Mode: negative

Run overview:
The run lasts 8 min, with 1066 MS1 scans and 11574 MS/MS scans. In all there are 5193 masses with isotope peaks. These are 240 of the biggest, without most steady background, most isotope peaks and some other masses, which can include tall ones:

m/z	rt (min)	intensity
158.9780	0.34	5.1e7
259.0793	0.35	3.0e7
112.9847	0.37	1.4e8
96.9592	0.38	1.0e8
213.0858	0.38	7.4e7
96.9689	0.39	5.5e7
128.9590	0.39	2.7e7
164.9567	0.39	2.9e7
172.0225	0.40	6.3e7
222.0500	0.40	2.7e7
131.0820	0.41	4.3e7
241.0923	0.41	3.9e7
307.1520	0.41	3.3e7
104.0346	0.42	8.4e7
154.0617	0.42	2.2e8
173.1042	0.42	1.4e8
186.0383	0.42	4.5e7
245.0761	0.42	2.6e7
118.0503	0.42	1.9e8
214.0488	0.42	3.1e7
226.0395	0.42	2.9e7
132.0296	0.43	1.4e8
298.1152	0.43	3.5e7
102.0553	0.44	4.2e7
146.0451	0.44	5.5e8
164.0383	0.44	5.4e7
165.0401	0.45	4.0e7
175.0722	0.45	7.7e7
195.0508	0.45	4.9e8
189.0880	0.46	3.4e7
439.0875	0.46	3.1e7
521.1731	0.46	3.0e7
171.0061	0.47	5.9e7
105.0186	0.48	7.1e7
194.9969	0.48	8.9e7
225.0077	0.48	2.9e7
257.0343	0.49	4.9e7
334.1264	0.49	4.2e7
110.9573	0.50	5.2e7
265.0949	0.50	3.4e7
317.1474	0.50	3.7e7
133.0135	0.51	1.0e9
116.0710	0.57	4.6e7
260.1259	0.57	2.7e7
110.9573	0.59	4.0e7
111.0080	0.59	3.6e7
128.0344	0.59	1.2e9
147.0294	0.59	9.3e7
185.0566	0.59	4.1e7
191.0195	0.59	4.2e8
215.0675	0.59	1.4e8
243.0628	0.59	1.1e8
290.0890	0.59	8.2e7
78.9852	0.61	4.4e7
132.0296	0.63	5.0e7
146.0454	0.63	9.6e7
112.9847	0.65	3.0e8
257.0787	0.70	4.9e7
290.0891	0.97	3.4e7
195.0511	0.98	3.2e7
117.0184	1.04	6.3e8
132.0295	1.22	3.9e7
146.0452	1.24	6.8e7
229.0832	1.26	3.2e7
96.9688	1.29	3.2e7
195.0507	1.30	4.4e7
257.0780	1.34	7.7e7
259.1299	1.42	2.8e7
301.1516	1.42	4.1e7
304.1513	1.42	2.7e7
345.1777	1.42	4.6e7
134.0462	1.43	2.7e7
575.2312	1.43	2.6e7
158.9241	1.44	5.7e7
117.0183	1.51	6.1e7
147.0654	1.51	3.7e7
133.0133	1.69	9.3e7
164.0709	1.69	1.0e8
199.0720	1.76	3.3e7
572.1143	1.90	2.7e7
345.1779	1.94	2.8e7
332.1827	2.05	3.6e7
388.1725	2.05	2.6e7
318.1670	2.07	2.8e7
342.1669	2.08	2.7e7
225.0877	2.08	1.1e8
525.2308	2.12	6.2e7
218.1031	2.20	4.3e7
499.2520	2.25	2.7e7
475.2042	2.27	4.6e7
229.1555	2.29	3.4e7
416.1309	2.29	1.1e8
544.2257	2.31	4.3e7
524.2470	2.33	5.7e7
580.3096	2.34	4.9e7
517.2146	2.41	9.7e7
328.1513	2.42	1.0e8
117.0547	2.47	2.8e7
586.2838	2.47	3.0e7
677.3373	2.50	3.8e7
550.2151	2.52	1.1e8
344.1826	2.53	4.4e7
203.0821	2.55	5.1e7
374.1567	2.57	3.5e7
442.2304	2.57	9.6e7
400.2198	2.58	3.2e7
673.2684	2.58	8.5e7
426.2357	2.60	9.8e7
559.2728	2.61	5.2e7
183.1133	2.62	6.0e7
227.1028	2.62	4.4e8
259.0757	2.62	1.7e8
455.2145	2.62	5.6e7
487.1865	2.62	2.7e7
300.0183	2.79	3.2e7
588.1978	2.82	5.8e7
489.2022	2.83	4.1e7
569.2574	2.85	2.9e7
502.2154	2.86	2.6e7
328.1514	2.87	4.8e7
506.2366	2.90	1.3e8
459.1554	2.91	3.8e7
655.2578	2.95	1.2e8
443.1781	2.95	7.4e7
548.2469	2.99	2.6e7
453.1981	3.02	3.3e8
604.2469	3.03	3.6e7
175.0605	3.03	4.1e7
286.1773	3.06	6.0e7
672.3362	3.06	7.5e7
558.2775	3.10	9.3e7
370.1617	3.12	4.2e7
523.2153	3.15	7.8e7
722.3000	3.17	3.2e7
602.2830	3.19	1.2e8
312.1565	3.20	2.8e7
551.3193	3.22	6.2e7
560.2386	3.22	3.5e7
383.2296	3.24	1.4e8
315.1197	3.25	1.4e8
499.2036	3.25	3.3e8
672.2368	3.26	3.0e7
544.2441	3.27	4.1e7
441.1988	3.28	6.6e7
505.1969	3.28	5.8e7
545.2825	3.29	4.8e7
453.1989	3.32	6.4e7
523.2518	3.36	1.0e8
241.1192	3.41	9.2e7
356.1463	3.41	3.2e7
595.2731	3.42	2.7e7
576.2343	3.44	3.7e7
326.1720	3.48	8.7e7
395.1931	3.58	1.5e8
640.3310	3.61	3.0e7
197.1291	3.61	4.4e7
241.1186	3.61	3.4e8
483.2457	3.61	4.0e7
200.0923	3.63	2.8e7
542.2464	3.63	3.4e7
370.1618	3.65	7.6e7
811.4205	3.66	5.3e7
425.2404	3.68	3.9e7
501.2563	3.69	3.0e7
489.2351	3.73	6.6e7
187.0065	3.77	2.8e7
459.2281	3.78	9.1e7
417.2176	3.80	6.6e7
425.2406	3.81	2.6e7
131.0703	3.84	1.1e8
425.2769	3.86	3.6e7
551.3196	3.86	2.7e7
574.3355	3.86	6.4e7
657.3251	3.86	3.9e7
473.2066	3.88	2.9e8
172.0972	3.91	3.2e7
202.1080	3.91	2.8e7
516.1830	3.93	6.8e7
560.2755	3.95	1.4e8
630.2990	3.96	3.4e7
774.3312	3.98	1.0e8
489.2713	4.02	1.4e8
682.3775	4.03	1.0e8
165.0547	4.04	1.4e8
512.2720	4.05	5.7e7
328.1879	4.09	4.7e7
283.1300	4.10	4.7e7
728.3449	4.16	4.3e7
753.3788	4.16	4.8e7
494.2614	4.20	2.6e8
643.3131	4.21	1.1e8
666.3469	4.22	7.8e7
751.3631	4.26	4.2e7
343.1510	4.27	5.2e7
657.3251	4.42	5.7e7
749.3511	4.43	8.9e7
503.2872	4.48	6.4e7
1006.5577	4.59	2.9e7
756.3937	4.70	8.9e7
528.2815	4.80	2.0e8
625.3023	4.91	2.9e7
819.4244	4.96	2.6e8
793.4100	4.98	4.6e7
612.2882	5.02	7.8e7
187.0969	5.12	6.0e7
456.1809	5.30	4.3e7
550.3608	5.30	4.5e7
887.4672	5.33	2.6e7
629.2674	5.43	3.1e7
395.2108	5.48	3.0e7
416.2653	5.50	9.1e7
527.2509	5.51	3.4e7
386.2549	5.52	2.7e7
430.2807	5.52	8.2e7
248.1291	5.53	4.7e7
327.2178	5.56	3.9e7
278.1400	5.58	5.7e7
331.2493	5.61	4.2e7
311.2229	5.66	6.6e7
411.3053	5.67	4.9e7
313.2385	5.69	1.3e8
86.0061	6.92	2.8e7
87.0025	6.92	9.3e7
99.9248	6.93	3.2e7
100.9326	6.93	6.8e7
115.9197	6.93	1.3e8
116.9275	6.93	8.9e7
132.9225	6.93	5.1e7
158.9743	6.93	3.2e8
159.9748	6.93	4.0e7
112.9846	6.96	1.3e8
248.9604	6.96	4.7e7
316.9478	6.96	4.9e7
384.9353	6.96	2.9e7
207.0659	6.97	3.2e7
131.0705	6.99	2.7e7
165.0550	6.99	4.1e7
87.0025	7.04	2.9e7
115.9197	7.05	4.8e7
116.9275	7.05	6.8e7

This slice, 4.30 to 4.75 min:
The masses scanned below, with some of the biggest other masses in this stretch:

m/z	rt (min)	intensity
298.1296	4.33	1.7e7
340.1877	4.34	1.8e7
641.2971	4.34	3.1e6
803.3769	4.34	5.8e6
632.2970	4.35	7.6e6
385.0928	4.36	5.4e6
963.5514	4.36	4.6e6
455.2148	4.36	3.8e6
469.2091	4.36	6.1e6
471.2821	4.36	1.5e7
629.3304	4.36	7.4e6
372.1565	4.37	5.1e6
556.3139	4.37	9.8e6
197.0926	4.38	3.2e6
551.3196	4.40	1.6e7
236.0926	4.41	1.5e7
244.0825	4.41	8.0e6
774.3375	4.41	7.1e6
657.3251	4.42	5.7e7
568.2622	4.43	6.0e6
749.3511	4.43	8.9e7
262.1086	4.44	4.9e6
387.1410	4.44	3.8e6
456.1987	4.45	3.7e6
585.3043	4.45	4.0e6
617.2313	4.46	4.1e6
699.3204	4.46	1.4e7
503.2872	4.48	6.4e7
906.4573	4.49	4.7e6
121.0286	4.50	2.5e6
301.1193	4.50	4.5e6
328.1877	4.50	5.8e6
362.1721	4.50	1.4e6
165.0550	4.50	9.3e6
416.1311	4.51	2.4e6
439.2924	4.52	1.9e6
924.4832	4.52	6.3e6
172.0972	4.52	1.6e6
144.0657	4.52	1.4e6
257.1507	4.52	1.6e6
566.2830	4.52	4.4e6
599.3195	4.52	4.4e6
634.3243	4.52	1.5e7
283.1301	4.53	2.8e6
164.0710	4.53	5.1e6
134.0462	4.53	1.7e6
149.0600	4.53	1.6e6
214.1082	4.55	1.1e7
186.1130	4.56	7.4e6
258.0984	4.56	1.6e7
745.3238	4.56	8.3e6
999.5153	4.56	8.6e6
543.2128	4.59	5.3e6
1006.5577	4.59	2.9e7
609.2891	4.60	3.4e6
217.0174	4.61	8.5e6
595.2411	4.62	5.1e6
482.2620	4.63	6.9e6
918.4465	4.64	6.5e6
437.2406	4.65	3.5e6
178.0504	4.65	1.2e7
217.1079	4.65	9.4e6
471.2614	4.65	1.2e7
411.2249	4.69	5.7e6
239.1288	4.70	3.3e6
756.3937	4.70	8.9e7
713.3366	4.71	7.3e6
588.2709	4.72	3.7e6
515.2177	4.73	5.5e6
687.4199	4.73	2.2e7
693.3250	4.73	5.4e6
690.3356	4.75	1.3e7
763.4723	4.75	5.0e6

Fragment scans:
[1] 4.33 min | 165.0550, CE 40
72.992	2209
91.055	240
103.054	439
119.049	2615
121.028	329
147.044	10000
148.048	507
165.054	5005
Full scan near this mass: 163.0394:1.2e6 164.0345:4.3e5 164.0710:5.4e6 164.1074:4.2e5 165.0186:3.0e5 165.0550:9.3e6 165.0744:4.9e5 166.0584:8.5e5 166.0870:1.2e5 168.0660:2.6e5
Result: Neutral formula C9H10O3 ([M-H]-); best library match 3-phenyllactic acid, SMILES O=C(O)C(O)Cc1ccccc1. The isomer Tropic acid (O=C(O)C(CO)c1ccccc1) fits about as well.
Fragment ions:
- m/z 165.054 C9H9O3- precursor
- m/z 147.044 C9H7O2- loss of H2O
- m/z 119.049 C8H7O- loss of CH2O2
- m/z 103.054 C8H7- loss of CH2O3
- m/z 91.055 C7H7- loss of C2H2O3
- m/z 72.992 C2HO3- loss of C7H8

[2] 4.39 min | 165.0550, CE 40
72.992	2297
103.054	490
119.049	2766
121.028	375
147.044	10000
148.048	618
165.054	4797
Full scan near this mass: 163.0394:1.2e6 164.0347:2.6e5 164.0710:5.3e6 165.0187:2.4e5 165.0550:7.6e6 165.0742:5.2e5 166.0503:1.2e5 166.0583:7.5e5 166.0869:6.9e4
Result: [M-H]- of 3-phenyllactic acid (C9H10O3); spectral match. O=C(O)C(O)Cc1ccccc1 The isomer Tropic acid (O=C(O)C(CO)c1ccccc1) fits about as well.
Fragment ions:
- m/z 165.054 C9H9O3- precursor
- m/z 147.044 C9H7O2- loss of H2O
- m/z 119.049 C8H7O- loss of CH2O2
- m/z 103.054 C8H7- loss of CH2O3
- m/z 72.992 C2HO3- loss of C7H8

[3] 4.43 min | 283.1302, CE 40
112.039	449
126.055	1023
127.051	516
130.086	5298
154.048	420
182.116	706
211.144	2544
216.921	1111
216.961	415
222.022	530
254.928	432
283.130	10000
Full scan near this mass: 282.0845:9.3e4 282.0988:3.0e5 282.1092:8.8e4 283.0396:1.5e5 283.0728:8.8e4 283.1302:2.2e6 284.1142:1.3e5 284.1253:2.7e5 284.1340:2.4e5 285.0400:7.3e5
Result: Best ion formula, uncertain: C13H19N2O5-.
Fragment ions:
- m/z 283.130 C13H19N2O5- precursor
- m/z 211.144 C11H19N2O2- loss of C2O3
- m/z 182.116 C10H16NO2- loss of C3H3NO3
- m/z 154.048 C7H8NO3- loss of C6H11NO2
- m/z 130.086 C6H12NO2- loss of C7H7NO3
- m/z 127.051 C5H7N2O2- loss of C8H12O3
- m/z 126.055 C6H8NO2- loss of C7H11NO3
- m/z 112.039 C5H6NO2- loss of C8H13NO3

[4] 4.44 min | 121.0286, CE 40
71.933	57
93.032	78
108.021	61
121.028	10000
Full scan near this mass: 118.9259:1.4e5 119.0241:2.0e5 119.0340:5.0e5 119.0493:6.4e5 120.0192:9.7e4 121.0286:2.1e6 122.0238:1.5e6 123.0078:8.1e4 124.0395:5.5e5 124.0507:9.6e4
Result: Best ion formula, uncertain: C7H5O2-.

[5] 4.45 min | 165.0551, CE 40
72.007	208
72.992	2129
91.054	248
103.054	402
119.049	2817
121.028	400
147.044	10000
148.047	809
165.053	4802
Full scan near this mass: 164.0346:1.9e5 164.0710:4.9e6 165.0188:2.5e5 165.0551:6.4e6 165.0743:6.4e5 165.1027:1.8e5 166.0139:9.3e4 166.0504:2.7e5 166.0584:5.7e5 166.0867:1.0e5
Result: 3-phenyllactic acid, C9H10O3, [M-H]-, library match (level 2). SMILES O=C(O)C(O)Cc1ccccc1 Could also be Tropic acid (O=C(O)C(CO)c1ccccc1).
Fragment ions:
- m/z 165.053 C9H9O3- precursor
- m/z 147.044 C9H7O2- loss of H2O
- m/z 119.049 C8H7O- loss of CH2O2
- m/z 103.054 C8H7- loss of CH2O3
- m/z 91.054 C7H7- loss of C2H2O3
- m/z 72.992 C2HO3- loss of C7H8

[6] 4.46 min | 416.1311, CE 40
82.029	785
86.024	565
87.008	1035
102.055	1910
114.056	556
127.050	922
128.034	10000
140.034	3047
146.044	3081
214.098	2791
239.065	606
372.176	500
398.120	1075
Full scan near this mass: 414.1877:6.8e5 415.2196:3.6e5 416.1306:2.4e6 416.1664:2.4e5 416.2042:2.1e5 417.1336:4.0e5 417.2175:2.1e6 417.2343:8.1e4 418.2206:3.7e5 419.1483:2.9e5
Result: Losses from the precursor: H2O to 398.120. Ranked ion formulas (unconfirmed): C16H22N3O10-, score 0.85. Top candidate: [M-H]- of C16H23N3O10. Under C16H22N3O10-: assigned product ions: 398.120 C16H20N3O9-, 239.065 C10H11N2O5-, 146.044 C5H8NO4-, 140.034 C6H6NO3-, 128.034 C5H6NO3-, 127.050 C5H7N2O2-, 114.056 C5H8NO2-, 102.055 C4H8NO2-, 87.008 C3H3O3-, 86.024 C3H4NO2-, 82.029 C4H4NO-. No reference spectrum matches.

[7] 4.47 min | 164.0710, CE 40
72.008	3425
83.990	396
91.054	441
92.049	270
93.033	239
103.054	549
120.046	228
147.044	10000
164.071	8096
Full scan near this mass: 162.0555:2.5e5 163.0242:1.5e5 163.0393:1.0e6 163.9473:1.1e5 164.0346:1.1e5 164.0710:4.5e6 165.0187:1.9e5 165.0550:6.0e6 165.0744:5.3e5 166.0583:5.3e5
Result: Ion formula C9H10NO2-; adduct and structure open.
Fragment ions:
- m/z 164.071 C9H10NO2- precursor
- m/z 147.044 C9H7O2- loss of NH3
- m/z 103.054 C8H7- loss of CH3NO2
- m/z 91.054 C7H7- loss of C2H3NO2
- m/z 72.008 C2H2NO2- loss of C7H8

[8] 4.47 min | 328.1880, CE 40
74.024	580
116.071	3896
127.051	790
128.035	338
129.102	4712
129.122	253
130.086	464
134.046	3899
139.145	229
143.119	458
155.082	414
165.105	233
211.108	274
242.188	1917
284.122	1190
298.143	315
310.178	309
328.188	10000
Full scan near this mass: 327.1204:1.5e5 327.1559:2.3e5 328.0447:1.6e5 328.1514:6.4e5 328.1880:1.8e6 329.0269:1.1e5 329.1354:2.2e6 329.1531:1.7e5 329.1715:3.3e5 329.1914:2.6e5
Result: Losses from the precursor: C3H2O3 to 242.188. By mass alone: 143.119 C7H15N2O-, 128.035 C5H6NO3-, 116.071 C5H10NO2-, 74.024 C2H4NO2-. No confident formula. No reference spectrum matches.

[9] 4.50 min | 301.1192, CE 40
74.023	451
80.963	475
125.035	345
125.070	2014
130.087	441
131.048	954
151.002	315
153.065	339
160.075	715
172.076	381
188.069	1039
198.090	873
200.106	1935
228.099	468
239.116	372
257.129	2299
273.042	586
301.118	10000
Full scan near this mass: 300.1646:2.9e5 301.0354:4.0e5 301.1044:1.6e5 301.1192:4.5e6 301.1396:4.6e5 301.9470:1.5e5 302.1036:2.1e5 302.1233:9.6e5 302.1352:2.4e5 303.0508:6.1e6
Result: Losses from the precursor: CO2 to 257.129, C5H7NO3 to 172.076. Ranked ion formulas (unconfirmed): C16H17N2O4-, score 0.71. Top candidate: [M-H]- of C16H18N2O4. Under C16H17N2O4-: fragments: 257.129 C15H17N2O2-, 239.116 C15H15N2O-, 228.099 C14H14NO2-, 200.106 C13H14NO-, 198.090 C13H12NO-, 188.069 C11H10NO2-, 172.076 C11H10NO-, 160.075 C10H10NO-, 153.065 C7H9N2O2-, 131.048 C9H7O-, 130.087 C6H12NO2-, 125.070 C6H9N2O-, 125.035 C5H5N2O2-, 74.023 C2H4NO2-. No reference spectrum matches.

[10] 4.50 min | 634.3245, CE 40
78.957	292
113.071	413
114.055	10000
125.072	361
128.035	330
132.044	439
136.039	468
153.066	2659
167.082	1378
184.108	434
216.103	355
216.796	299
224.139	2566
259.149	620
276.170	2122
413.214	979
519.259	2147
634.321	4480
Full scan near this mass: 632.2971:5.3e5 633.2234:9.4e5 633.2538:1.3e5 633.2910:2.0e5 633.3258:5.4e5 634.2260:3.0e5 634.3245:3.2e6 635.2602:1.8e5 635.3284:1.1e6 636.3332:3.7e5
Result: Likely formula C34H45N5O7 ([M-H]-, ion C34H44N5O7-).
Fragment ions:
- m/z 634.321 C34H44N5O7- precursor
- m/z 413.214 C22H29N4O4-
- m/z 276.170 C15H22N3O2-
- m/z 259.149 C20H19-
- m/z 224.139 C11H18N3O2-
- m/z 184.108 C8H14N3O2-
- m/z 167.082 C8H11N2O2-
- m/z 153.066 C7H9N2O2-
- m/z 136.039 C7H6NO2-
- m/z 132.044 C8H6NO-
- m/z 114.055 C5H8NO2-
- m/z 113.071 C5H9N2O-

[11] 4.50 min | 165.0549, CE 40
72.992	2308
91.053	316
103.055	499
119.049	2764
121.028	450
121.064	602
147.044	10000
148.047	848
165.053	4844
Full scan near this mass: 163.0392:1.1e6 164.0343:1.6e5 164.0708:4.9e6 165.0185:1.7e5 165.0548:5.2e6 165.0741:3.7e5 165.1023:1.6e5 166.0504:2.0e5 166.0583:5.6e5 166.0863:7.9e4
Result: [M-H]- of 3-phenyllactic acid (C9H10O3); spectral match. C(c1ccccc1)C(O)C(=O)O The spectrum does not separate it from Tropic acid (O=C(O)C(CO)c1ccccc1).
Fragment ions:
- m/z 165.053 C9H9O3- precursor
- m/z 147.044 C9H7O2- loss of H2O
- m/z 119.049 C8H7O- loss of CH2O2
- m/z 103.055 C8H7- loss of CH2O3
- m/z 91.053 C7H7- loss of C2H2O3
- m/z 72.992 C2HO3- loss of C7H8

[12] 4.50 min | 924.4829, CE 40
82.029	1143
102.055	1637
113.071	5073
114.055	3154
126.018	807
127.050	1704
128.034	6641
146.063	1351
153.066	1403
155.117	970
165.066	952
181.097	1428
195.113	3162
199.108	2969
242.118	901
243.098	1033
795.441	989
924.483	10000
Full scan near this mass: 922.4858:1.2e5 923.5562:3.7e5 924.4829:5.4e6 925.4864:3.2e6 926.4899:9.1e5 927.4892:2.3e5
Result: By mass alone: 128.034 C5H6NO3-, 114.055 C5H8NO2-, 113.071 C5H9N2O-, 102.055 C4H8NO2-. No confident formula. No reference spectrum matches.

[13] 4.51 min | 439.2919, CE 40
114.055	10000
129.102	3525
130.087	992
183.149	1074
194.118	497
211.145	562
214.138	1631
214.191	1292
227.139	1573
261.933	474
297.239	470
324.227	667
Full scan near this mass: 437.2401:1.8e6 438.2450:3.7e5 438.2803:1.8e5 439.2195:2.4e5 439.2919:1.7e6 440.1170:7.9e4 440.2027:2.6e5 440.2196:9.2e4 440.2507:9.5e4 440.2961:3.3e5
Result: By mass alone: 130.087 C6H12NO2-, 114.055 C5H8NO2-. No confident formula. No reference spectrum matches.

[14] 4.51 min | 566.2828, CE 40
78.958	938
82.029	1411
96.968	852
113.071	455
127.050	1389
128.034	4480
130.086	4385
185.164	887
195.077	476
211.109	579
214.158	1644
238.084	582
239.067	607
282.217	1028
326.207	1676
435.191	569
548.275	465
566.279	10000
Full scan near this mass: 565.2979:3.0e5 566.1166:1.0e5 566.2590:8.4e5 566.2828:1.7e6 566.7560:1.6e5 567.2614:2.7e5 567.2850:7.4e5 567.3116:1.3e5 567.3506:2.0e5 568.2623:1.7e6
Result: By mass alone: 128.034 C5H6NO3-, 113.071 C5H9N2O-. No confident formula. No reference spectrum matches.

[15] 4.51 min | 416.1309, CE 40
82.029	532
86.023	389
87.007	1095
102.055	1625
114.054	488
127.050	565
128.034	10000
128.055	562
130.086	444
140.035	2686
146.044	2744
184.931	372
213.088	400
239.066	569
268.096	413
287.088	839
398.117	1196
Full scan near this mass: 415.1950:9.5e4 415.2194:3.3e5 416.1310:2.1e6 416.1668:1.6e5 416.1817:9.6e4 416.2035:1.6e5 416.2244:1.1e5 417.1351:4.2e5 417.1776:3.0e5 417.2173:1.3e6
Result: Likely formula C16H23N3O10 ([M-H]-, ion C16H22N3O10-).
Fragment ions:
- m/z 398.117 C16H20N3O9- loss of H2O
- m/z 239.066 C10H11N2O5- loss of C6H11NO5
- m/z 146.044 C5H8NO4-
- m/z 140.035 C6H6NO3-
- m/z 130.086 C6H12NO2-
- m/z 128.034 C5H6NO3-
- m/z 127.050 C5H7N2O2-
- m/z 114.054 C5H8NO2-
- m/z 102.055 C4H8NO2-
- m/z 87.007 C3H3O3-
- m/z 82.029 C4H4NO-

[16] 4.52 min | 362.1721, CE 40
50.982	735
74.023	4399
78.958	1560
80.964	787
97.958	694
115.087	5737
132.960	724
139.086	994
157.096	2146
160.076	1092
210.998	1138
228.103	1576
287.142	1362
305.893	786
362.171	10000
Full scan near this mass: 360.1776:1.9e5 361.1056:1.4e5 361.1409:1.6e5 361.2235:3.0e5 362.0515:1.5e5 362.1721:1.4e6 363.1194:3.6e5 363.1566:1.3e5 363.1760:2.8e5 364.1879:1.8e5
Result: By mass alone: 115.087 C5H11N2O-, 74.023 C2H4NO2-. Possible markers: 74.023 (glycinate). No confident formula. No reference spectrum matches.

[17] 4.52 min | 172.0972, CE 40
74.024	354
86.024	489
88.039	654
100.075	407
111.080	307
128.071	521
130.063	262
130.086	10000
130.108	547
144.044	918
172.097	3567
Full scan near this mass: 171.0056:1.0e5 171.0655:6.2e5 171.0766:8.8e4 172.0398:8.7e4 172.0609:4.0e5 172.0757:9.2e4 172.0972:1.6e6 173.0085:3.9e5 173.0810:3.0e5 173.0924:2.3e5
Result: Likely formula C8H15NO3 ([M-H]-, ion C8H14NO3-).
Structure candidates for C8H15NO3 [M-H]-, most likely first:
- N-acetyl-l-leucine, CC(=O)NC(CC(C)C)C(=O)O 0.17
- N-Acetyl-allo-isoleucine, CCC(C)C(NC(C)=O)C(=O)O 0.07
- N-acetyl-d-norleucine, CCCCC(NC(C)=O)C(=O)O 0.04
- none of these 0.72
Fragment ions:
- m/z 172.097 C8H14NO3- precursor
- m/z 130.086 C6H12NO2- loss of C2H2O
- m/z 128.071 C6H10NO2- loss of C2H4O
- m/z 100.075 C5H10NO- loss of C3H4O2
- m/z 88.039 C3H6NO2- loss of C5H8O
- m/z 86.024 C3H4NO2- loss of C5H10O

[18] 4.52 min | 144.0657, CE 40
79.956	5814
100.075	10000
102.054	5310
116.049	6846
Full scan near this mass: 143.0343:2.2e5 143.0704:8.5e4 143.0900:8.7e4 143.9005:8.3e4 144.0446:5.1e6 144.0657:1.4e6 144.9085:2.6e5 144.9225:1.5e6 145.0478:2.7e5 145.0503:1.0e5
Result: [M-H]- of C6H11NO3; a weak lead is 4-acetamidobutanoate, CC(=O)NCCCC(=O)O or something close to it. The spectrum may be mixed.
Structure candidates for C6H11NO3 [M-H]-, most likely first:
- 4-acetamidobutanoate, CC(=O)NCCCC(=O)O 0.26
- 2-acetamidobutanoic acid, CCC(NC(C)=O)C(=O)O 0.16
- none of these 0.58
Fragment ions:
- m/z 102.054 C4H8NO2- loss of C2H2O
- m/z 100.075 C5H10NO- loss of CO2

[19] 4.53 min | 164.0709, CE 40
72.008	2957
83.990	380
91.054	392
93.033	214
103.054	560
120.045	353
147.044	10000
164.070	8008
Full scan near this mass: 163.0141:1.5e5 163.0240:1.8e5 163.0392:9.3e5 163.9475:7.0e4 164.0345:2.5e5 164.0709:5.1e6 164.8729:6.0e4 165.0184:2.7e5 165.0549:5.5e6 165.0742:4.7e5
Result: Ion formula C9H10NO2-; adduct and structure open.
Fragment ions:
- m/z 164.070 C9H10NO2- precursor
- m/z 147.044 C9H7O2- loss of NH3
- m/z 103.054 C8H7- loss of CH3NO2
- m/z 72.008 C2H2NO2- loss of C7H8

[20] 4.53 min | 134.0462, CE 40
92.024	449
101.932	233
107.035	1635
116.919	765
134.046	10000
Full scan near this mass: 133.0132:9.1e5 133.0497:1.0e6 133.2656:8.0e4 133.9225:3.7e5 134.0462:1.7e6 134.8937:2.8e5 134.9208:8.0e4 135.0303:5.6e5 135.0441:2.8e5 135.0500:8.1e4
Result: Ion formula C5H4N5-; adduct and structure open.
Fragment ions:
- m/z 134.046 C5H4N5- precursor
- m/z 107.035 C4H3N4- loss of HCN
- m/z 92.024 C4H2N3- loss of CH2N2

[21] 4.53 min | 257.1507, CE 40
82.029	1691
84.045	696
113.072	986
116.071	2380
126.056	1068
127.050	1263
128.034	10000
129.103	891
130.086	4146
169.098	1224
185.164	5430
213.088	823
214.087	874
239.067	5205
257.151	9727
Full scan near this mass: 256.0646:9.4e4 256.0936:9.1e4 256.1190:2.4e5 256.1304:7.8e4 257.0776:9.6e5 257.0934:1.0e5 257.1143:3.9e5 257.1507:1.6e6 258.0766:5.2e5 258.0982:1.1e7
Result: Likely formula C12H22N2O4 ([M-H]-, ion C12H21N2O4-).
Fragment ions:
- m/z 257.151 C12H21N2O4- precursor
- m/z 213.088 C9H13N2O4- loss of C3H8
- m/z 185.164 C10H21N2O- loss of C2O3
- m/z 169.098 C8H13N2O2- loss of C4H8O2
- m/z 130.086 C6H12NO2- loss of C6H9NO2
- m/z 129.103 C6H13N2O- loss of C6H8O3
- m/z 128.034 C5H6NO3- loss of C7H15NO
- m/z 127.050 C5H7N2O2- loss of C7H14O2
- m/z 126.056 C6H8NO2- loss of C6H13NO2
- m/z 116.071 C5H10NO2- loss of C7H11NO2
- m/z 113.072 C5H9N2O- loss of C7H12O3
- m/z 84.045 C4H6NO- loss of C8H15NO3
- m/z 82.029 C4H4NO- loss of C8H17NO3

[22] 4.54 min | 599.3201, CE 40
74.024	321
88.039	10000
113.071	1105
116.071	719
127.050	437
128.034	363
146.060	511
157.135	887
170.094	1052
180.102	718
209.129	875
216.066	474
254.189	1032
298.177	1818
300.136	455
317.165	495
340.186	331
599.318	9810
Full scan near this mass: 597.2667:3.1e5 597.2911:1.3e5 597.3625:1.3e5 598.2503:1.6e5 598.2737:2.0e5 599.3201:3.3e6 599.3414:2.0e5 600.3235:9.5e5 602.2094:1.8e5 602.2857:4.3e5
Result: By mass alone: 116.071 C5H10NO2-, 113.071 C5H9N2O-, 88.039 C3H6NO2-. Ranked ion formulas (unconfirmed): C29H47N2O11-, score 0.17. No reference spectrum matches.

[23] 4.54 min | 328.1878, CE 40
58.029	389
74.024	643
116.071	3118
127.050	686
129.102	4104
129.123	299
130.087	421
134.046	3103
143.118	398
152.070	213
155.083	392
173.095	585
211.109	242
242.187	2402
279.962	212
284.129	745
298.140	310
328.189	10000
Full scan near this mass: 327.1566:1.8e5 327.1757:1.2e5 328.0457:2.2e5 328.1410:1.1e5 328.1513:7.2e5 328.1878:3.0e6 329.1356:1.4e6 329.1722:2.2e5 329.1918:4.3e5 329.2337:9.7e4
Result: Losses from the precursor: C3H2O3 to 242.187. By mass alone: 116.071 C5H10NO2-, 74.024 C2H4NO2-, 58.029 C2H4NO-. Possible markers: 74.024 (glycinate). No confident formula. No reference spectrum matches.

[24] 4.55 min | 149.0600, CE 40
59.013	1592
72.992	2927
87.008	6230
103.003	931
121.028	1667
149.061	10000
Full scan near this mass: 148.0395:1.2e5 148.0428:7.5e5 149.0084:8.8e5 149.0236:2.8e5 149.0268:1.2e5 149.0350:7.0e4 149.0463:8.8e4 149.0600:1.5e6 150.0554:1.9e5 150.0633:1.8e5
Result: Losses from the precursor: C2H4 to 121.028. No confident formula. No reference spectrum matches.

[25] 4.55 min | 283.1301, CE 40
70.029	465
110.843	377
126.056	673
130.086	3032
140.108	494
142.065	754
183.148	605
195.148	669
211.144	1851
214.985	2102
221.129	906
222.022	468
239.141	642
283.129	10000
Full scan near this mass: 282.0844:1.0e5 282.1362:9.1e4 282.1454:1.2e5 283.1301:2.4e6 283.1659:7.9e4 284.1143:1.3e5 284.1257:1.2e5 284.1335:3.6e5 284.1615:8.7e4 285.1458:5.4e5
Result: Best ion formula, uncertain: C13H19N2O5-.
Fragment ions:
- m/z 283.129 C13H19N2O5- precursor
- m/z 221.129 C12H17N2O2- loss of CH2O3
- m/z 211.144 C11H19N2O2- loss of C2O3
- m/z 195.148 C11H19N2O- loss of C2O4
- m/z 183.148 C10H19N2O- loss of C3O4
- m/z 142.065 C10H8N-
- m/z 140.108 C8H14NO- loss of C5H5NO4
- m/z 130.086 C6H12NO2- loss of C7H7NO3
- m/z 126.056 C6H8NO2- loss of C7H11NO3
- m/z 70.029 C3H4NO-

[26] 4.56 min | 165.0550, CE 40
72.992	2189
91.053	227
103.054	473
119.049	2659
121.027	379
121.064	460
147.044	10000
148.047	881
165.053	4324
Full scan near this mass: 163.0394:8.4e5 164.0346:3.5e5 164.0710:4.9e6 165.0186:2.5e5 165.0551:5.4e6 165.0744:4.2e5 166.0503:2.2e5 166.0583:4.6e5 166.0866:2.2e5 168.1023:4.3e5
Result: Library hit: 3-phenyllactic acid; C9H10O3; [M-H]-; O=C(O)C(O)Cc1ccccc1. Alternative with the same formula: Tropic acid (O=C(O)C(CO)c1ccccc1).
Fragment ions:
- m/z 165.053 C9H9O3- precursor
- m/z 147.044 C9H7O2- loss of H2O
- m/z 119.049 C8H7O- loss of CH2O2
- m/z 103.054 C8H7- loss of CH2O3
- m/z 72.992 C2HO3- loss of C7H8

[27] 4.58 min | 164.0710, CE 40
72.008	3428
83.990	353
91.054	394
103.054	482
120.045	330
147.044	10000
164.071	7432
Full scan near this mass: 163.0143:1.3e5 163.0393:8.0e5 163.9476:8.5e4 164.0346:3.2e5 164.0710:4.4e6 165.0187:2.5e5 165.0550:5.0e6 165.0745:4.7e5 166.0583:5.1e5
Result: Ion formula C9H10NO2-; adduct and structure open.
Fragment ions:
- m/z 164.071 C9H10NO2- precursor
- m/z 147.044 C9H7O2- loss of NH3
- m/z 103.054 C8H7- loss of CH3NO2
- m/z 72.008 C2H2NO2- loss of C7H8

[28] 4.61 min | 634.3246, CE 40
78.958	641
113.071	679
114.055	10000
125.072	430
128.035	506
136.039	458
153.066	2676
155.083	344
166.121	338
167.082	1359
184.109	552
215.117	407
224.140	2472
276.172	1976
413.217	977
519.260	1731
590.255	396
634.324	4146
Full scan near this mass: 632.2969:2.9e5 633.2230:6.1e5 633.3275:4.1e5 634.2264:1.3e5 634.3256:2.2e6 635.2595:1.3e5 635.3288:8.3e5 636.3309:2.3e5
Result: Likely formula C34H45N5O7 ([M-H]-, ion C34H44N5O7-).
Fragment ions:
- m/z 634.324 C34H44N5O7- precursor
- m/z 215.117 C13H15N2O-
- m/z 184.109 C8H14N3O2-
- m/z 167.082 C8H11N2O2-
- m/z 153.066 C7H9N2O2-
- m/z 136.039 C7H6NO2-
- m/z 128.035 C5H6NO3-
- m/z 125.072 C6H9N2O-
- m/z 114.055 C5H8NO2-
- m/z 113.071 C5H9N2O-

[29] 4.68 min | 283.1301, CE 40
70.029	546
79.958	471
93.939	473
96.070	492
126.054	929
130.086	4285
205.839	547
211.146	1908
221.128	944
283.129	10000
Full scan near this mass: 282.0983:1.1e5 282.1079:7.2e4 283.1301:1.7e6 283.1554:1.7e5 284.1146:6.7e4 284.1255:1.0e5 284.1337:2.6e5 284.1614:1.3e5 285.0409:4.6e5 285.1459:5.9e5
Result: Best ion formula, uncertain: C13H19N2O5-.
Fragment ions:
- m/z 283.129 C13H19N2O5- precursor
- m/z 221.128 C12H17N2O2- loss of CH2O3
- m/z 130.086 C6H12NO2- loss of C7H7NO3
- m/z 126.054 C6H8NO2- loss of C7H11NO3
- m/z 70.029 C3H4NO-

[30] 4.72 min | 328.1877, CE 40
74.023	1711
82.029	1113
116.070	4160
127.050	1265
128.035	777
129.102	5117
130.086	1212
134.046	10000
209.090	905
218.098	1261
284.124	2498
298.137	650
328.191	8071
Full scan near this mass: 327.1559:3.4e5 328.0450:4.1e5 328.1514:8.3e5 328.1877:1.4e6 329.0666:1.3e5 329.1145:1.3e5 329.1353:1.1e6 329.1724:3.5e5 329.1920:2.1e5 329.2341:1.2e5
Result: By mass alone: 116.070 C5H10NO2-, 74.023 C2H4NO2-. Possible markers: 74.023 (glycinate). No confident formula. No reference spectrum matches.

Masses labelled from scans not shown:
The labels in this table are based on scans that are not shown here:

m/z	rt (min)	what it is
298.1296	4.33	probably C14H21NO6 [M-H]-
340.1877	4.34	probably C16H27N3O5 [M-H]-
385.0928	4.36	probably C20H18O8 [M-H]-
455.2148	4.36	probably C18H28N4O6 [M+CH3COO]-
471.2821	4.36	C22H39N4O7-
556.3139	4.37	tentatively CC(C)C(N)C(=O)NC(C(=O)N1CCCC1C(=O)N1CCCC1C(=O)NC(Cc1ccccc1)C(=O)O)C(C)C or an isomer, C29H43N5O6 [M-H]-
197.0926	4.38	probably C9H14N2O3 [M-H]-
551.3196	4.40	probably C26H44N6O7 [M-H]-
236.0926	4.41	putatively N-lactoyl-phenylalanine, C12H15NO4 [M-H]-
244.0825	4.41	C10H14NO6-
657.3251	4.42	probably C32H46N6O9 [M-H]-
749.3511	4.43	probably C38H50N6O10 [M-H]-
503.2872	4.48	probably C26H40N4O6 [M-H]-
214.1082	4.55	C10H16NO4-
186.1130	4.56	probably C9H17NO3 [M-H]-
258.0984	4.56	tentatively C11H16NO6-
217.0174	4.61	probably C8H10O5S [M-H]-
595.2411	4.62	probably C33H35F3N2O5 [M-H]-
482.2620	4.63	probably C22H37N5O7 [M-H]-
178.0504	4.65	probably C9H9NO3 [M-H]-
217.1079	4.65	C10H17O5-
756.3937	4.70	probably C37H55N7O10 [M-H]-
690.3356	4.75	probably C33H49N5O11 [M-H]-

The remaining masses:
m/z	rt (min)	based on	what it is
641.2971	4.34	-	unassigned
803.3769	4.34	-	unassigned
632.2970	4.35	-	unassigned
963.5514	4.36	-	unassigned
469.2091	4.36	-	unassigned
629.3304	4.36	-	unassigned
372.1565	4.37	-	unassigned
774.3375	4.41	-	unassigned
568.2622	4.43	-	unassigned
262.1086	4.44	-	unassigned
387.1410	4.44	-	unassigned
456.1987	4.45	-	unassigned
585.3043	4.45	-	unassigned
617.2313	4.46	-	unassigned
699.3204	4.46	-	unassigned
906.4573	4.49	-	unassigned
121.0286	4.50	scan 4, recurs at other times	tentatively C7H5O2- (perhaps background, or a peak's tail)
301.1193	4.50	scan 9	unassigned
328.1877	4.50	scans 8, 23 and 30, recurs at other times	unassigned (perhaps background, or a peak's tail)
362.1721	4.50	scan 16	unassigned
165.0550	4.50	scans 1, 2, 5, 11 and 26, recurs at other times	putatively 3-phenyllactic acid or an isomer, C9H10O3 [M-H]- (perhaps background, or a peak's tail)
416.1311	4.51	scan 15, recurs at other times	probably C16H23N3O10 [M-H]- (perhaps background, or a peak's tail)
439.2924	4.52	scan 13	unassigned
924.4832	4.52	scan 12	unassigned
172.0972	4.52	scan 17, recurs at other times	probably C8H15NO3 [M-H]- (perhaps background, or a peak's tail)
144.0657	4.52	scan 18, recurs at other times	tentatively 4-acetamidobutanoate or an isomer, C6H11NO3 [M-H]- (the spectrum may be mixed) (perhaps background, or a peak's tail)
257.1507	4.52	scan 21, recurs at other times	probably C12H22N2O4 [M-H]- (perhaps background, or a peak's tail)
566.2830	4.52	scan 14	unassigned
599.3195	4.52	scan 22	unassigned
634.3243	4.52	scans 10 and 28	probably C34H45N5O7 [M-H]-
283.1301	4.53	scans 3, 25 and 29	tentatively C13H19N2O5-
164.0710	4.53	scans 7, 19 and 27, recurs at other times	C9H10NO2- (perhaps background, or a peak's tail)
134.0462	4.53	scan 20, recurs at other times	C5H4N5- (perhaps background, or a peak's tail)
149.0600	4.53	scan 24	unassigned
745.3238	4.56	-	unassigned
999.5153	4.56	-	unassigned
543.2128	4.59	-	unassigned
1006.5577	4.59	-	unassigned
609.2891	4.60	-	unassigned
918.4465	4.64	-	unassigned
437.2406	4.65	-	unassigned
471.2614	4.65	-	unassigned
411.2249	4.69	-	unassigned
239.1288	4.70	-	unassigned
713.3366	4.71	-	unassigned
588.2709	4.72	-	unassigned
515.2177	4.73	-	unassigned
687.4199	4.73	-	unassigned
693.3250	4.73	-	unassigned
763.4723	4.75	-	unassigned